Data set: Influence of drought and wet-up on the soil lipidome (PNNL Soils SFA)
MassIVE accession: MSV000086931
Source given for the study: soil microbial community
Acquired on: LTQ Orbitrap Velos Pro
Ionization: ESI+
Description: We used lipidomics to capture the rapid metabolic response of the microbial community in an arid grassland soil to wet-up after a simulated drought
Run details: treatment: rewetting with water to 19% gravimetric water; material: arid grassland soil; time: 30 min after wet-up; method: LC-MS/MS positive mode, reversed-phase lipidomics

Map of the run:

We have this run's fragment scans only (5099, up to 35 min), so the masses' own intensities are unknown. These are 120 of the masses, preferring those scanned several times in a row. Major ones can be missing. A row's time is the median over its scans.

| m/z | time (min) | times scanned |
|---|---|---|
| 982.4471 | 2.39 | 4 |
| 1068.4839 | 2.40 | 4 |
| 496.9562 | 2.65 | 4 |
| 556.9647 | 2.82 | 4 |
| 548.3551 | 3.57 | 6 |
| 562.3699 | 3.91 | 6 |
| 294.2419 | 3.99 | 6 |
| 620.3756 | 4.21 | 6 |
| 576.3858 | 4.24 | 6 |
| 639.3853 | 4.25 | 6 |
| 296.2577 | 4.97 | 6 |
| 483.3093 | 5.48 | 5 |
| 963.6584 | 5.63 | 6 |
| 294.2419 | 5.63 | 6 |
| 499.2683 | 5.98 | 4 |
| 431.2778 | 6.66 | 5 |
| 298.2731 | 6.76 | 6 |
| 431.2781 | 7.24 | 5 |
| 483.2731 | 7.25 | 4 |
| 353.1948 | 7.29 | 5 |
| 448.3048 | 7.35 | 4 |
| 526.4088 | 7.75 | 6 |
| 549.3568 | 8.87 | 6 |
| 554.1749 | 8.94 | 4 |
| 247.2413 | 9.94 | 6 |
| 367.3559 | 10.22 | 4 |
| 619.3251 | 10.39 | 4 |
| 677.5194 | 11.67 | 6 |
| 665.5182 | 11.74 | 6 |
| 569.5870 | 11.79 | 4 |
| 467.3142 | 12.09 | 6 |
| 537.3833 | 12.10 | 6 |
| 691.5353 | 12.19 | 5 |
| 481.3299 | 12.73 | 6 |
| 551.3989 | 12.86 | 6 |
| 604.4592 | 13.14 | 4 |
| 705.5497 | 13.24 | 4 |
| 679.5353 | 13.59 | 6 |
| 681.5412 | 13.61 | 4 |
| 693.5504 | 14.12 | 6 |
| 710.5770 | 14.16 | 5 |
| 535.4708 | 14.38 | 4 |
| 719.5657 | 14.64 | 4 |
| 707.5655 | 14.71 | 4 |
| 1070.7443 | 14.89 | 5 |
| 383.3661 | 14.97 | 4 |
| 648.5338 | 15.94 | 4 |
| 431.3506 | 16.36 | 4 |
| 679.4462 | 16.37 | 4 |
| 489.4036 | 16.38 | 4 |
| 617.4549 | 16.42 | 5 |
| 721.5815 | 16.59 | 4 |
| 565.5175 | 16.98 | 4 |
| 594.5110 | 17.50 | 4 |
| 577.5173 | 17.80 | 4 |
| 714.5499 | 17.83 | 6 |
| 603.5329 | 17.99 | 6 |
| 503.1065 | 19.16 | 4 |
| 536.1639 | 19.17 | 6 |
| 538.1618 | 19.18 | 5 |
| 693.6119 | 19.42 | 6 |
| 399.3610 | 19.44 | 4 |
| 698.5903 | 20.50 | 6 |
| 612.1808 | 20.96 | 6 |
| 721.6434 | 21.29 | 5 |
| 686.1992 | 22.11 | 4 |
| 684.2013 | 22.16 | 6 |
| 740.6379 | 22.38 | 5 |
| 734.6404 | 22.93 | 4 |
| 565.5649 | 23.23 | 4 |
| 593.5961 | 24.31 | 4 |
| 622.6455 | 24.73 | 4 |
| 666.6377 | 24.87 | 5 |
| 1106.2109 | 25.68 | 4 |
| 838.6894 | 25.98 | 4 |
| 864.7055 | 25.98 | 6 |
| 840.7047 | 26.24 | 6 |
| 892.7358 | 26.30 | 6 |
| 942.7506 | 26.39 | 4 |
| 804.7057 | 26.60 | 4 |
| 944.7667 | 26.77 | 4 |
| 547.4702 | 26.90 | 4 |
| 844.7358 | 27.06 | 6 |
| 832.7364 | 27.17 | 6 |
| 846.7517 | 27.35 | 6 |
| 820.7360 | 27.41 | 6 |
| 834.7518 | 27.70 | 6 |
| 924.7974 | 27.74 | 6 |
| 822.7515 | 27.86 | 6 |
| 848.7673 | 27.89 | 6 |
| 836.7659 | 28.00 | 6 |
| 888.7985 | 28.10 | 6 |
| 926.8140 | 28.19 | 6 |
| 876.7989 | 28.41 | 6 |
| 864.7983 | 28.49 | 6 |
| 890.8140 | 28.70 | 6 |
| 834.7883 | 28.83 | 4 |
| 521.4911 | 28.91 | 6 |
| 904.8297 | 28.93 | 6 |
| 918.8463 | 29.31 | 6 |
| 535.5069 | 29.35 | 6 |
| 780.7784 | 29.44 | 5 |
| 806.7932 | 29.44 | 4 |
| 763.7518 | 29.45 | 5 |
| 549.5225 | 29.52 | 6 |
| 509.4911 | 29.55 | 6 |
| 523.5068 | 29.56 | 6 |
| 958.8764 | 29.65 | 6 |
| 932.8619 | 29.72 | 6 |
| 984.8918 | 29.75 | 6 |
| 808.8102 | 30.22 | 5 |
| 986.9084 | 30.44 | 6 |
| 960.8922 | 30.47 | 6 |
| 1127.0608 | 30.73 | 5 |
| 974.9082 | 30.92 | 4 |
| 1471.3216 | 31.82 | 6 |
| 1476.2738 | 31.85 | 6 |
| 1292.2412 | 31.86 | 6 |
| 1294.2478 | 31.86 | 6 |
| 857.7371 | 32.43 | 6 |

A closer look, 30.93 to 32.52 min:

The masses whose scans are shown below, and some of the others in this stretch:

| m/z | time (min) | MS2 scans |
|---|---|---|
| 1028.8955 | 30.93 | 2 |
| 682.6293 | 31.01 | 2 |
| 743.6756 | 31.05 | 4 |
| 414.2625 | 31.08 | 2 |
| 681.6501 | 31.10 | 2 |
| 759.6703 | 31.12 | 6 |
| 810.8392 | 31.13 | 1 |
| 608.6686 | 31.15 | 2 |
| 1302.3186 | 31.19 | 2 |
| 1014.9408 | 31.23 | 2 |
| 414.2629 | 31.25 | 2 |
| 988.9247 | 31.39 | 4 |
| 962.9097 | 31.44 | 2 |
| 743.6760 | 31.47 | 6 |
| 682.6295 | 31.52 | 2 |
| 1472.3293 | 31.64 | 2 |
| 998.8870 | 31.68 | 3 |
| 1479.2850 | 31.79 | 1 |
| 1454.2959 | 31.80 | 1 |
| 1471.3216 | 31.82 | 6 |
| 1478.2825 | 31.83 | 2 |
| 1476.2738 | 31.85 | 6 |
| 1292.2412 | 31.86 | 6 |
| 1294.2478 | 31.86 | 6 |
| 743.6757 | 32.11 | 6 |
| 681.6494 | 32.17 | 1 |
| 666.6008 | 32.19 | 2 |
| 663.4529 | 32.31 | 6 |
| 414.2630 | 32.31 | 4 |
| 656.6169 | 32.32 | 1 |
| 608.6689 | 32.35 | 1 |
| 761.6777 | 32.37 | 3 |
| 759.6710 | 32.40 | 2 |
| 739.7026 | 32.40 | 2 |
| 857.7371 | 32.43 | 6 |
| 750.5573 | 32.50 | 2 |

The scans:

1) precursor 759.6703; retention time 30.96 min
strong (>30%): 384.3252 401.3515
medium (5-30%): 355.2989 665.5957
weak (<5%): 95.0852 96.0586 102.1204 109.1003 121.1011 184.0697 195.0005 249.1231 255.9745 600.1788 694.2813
Candidate ion formulas, none certain: C44H92N2O5P+ 0.15; C46H87N4O4+ 0.08.

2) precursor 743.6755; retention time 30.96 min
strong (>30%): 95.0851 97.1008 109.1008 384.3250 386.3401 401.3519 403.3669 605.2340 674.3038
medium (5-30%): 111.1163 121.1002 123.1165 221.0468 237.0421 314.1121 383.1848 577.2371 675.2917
Ion formula probably C49H88N2NaO+. A better scan would help confirm this. (p = 0.82).
Assigned peaks:
m/z 403.3669 C26H47N2O+
m/z 401.3519 C26H45N2O+
m/z 384.3250 C26H42NO+
m/z 123.1165 C9H15+
m/z 121.1002 C9H13+
m/z 111.1163 C8H15+
m/z 109.1008 C8H13+
m/z 97.1008 C7H13+
m/z 95.0851 C7H11+

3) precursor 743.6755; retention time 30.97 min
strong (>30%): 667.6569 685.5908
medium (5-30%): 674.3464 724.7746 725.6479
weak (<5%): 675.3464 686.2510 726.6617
Ion formula probably C49H88N2NaO+. A better scan would help confirm this.

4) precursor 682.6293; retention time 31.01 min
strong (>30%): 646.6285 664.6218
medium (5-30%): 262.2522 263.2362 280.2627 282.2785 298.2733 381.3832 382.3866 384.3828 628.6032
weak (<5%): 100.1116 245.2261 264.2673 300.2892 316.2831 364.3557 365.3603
Ion formula probably C42H84NO5+. (p = 0.86). Likely class: Sphingolipids.
Assigned peaks:
m/z 664.6218 C42H82NO4+ (H2O lost)
m/z 628.6032 C42H78NO2+ (3 H2O lost)
m/z 384.3828 C24H50NO2+
m/z 298.2733 C18H36NO2+
m/z 282.2785 C18H36NO+
m/z 280.2627 C18H34NO+
m/z 263.2362 C18H31O+
m/z 262.2522 C18H32N+
m/z 245.2261 C18H29+

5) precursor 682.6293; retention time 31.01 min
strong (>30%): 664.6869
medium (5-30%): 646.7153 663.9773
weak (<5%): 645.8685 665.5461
Ion formula probably C42H84NO5+. A better scan would help confirm this. Some main peaks are unassigned, so the spectrum may be mixed.

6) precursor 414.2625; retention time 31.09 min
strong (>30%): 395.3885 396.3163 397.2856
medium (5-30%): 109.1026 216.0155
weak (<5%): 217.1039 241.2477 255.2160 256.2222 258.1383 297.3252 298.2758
Ion formula C25H36NO4+; adduct and structure open. A better scan would help confirm this. Some main peaks are unassigned, so the spectrum may be mixed.

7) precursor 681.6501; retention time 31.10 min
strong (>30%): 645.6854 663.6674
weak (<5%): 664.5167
Reads as inorganic or metal-containing ion. (p = 0.65)

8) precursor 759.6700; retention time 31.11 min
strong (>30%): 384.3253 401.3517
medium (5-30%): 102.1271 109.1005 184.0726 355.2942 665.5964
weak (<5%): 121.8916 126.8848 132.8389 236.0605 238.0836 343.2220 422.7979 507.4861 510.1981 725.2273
Small ions: 109.1005 C8H13+, 102.1271 C6H16N+. Candidate ion formulas, none certain: C44H92N2O5P+ 0.12.

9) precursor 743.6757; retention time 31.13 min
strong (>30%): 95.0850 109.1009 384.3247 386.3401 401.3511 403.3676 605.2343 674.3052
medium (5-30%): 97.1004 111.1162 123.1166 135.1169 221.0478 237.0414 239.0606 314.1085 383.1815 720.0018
Ion formula probably C49H88N2NaO+. A better scan would help confirm this. (p = 0.88).
Assigned peaks:
m/z 403.3676 C26H47N2O+
m/z 384.3247 C26H42NO+
m/z 135.1169 C10H15+
m/z 123.1166 C9H15+
m/z 111.1162 C8H15+
m/z 109.1009 C8H13+
m/z 97.1004 C7H13+
m/z 95.0850 C7H11+

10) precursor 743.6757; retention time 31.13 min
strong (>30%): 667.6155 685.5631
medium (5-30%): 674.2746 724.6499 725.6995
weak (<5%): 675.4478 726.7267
Ion formula C49H88N2NaO+; adduct and structure open. A better scan would help confirm this.

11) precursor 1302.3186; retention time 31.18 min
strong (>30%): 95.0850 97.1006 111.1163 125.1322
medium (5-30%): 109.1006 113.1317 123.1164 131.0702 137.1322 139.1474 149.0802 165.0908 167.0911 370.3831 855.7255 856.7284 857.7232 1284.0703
Small ions: 139.1474 C10H19+, 137.1322 C10H17+, 131.0702 C6H11O3+, 125.1322 C9H17+, 123.1164 C9H15+, 113.1317 C8H17+, 111.1163 C8H15+, 109.1006 C8H13+, 97.1006 C7H13+, 95.0850 C7H11+.

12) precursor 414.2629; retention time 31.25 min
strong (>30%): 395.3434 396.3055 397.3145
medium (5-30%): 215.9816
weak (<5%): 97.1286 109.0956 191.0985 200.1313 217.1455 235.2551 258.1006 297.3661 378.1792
Ion formula C25H36NO4+; adduct and structure open. A better scan would help confirm this. Some main peaks are unassigned, so the spectrum may be mixed.

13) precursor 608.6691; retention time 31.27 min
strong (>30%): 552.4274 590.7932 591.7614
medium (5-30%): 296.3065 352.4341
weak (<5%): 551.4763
Reads as inorganic or metal-containing ion. A better scan would help confirm this. (p = 0.78)

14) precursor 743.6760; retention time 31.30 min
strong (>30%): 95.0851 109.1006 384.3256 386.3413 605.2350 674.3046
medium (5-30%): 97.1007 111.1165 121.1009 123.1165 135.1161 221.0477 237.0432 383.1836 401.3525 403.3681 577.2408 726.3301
Small ions: 135.1161 C10H15+, 123.1165 C9H15+, 121.1009 C9H13+, 111.1165 C8H15+, 109.1006 C8H13+, 97.1007 C7H13+, 95.0851 C7H11+.

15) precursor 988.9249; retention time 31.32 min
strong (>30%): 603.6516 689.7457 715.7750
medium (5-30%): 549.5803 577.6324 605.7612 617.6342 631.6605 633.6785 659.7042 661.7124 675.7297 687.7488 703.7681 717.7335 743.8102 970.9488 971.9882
Ion formula probably C63H122NO6+.

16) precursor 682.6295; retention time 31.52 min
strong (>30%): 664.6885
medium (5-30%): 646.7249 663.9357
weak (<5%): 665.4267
Ion formula probably C42H84NO5+. A better scan would help confirm this. Some main peaks are unassigned, so the spectrum may be mixed.

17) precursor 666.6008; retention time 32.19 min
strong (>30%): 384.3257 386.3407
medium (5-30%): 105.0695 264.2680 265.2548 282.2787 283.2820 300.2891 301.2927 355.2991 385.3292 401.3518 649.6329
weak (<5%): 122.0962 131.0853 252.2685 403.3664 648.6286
Small ions: 105.0695 C8H9+. Candidate ion formulas, none certain: C41H80NO5+ 0.26.

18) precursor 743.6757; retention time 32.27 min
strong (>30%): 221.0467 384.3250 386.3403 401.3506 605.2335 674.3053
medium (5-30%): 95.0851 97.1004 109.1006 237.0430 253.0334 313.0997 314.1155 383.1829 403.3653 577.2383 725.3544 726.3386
Ion formula probably C49H88N2NaO+. A better scan would help confirm this.

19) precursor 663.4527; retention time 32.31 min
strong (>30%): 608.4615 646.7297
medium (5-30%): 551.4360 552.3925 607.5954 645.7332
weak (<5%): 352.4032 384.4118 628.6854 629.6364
Ion formula C42H64O4P+; adduct and structure open. A better scan would help confirm this. Some main peaks are unassigned, so the spectrum may be mixed.

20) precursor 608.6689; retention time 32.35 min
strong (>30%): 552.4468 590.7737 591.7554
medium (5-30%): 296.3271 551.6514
Reads as inorganic or metal-containing ion. A better scan would help confirm this. (p = 0.78)

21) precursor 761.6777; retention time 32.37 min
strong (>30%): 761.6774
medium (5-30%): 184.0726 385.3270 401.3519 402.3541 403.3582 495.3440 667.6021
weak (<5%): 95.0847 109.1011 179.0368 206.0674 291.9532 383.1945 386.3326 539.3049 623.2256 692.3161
Small ions: 109.1011 C8H13+, 95.0847 C7H11+.

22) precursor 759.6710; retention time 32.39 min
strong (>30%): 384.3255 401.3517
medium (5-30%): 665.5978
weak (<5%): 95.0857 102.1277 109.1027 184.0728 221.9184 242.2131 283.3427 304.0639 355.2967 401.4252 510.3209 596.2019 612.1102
Candidate ion formulas, none certain: C44H92N2O5P+ 0.24.

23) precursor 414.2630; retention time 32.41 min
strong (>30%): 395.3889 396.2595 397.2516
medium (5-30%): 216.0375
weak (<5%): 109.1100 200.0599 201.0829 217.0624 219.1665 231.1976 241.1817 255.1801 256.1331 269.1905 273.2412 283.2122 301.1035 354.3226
Ion formula C25H36NO4+; adduct and structure open. A better scan would help confirm this. Some main peaks are unassigned, so the spectrum may be mixed.

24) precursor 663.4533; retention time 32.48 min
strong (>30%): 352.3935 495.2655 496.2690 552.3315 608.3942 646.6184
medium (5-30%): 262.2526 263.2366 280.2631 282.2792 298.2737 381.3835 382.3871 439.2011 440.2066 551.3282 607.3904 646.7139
Ion formula C42H64O4P+; adduct and structure open.

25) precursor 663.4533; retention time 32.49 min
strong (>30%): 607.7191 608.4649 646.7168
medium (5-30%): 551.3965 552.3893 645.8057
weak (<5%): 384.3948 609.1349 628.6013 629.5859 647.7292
Ion formula C42H64O4P+; adduct and structure open. A better scan would help confirm this. Some main peaks are unassigned, so the spectrum may be mixed.

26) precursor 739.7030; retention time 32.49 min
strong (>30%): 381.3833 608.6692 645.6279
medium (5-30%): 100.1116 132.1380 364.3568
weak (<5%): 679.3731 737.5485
Candidate ion formulas, none certain: C49H91N2O2+ 0.60. Under C49H91N2O2+: assigned product ions: 645.6279 C42H81N2O2+, 608.6692 C41H86NO+, 381.3833 C24H49N2O+, 364.3568 C24H46NO+, 132.1380 C7H18NO+, 100.1116 C6H14N+.

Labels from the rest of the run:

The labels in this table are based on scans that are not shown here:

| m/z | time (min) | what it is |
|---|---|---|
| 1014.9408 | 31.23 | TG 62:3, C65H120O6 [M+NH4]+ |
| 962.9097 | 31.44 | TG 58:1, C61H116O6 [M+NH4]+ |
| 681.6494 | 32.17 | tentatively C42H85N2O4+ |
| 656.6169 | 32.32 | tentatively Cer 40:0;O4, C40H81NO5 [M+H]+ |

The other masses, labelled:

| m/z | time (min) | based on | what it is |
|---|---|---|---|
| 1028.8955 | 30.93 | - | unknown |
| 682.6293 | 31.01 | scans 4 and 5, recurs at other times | tentatively C42H84NO5+ (perhaps background, or a peak's tail) |
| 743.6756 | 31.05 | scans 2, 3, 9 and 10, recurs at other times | tentatively C49H88N2NaO+ (perhaps background, or a peak's tail) |
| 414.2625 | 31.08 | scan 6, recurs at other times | probably C25H36NO4+ (the spectrum may be mixed) (perhaps background, or a peak's tail) |
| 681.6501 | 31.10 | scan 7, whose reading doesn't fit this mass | unknown |
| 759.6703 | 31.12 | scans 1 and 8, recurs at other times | unknown (perhaps background, or a peak's tail) |
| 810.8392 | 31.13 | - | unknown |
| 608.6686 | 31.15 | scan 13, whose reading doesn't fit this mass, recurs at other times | unknown (perhaps background, or a peak's tail) |
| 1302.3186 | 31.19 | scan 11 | unknown |
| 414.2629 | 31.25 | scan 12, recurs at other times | probably C25H36NO4+ (the spectrum may be mixed) (perhaps background, or a peak's tail) |
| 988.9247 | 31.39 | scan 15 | tentatively C63H122NO6+ |
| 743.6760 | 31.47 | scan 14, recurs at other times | unknown (perhaps background, or a peak's tail) |
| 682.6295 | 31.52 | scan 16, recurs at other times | tentatively C42H84NO5+ (the spectrum may be mixed) (perhaps background, or a peak's tail) |
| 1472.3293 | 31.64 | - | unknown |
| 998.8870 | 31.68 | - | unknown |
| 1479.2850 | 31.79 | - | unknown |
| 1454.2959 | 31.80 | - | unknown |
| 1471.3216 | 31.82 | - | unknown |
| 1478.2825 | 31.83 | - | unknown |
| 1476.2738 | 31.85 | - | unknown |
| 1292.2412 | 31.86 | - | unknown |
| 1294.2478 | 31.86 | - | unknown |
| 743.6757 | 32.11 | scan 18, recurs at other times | tentatively C49H88N2NaO+ (perhaps background, or a peak's tail) |
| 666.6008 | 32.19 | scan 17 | unknown |
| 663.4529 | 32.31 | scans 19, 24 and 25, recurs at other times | probably C42H64O4P+ (the spectrum may be mixed) (perhaps background, or a peak's tail) |
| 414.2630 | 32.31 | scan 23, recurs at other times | probably C25H36NO4+ (the spectrum may be mixed) (perhaps background, or a peak's tail) |
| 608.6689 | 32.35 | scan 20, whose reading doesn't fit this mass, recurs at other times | unknown (perhaps background, or a peak's tail) |
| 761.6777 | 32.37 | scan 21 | unknown |
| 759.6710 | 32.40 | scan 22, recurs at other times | unknown (perhaps background, or a peak's tail) |
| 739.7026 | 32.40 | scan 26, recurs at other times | unknown (perhaps background, or a peak's tail) |
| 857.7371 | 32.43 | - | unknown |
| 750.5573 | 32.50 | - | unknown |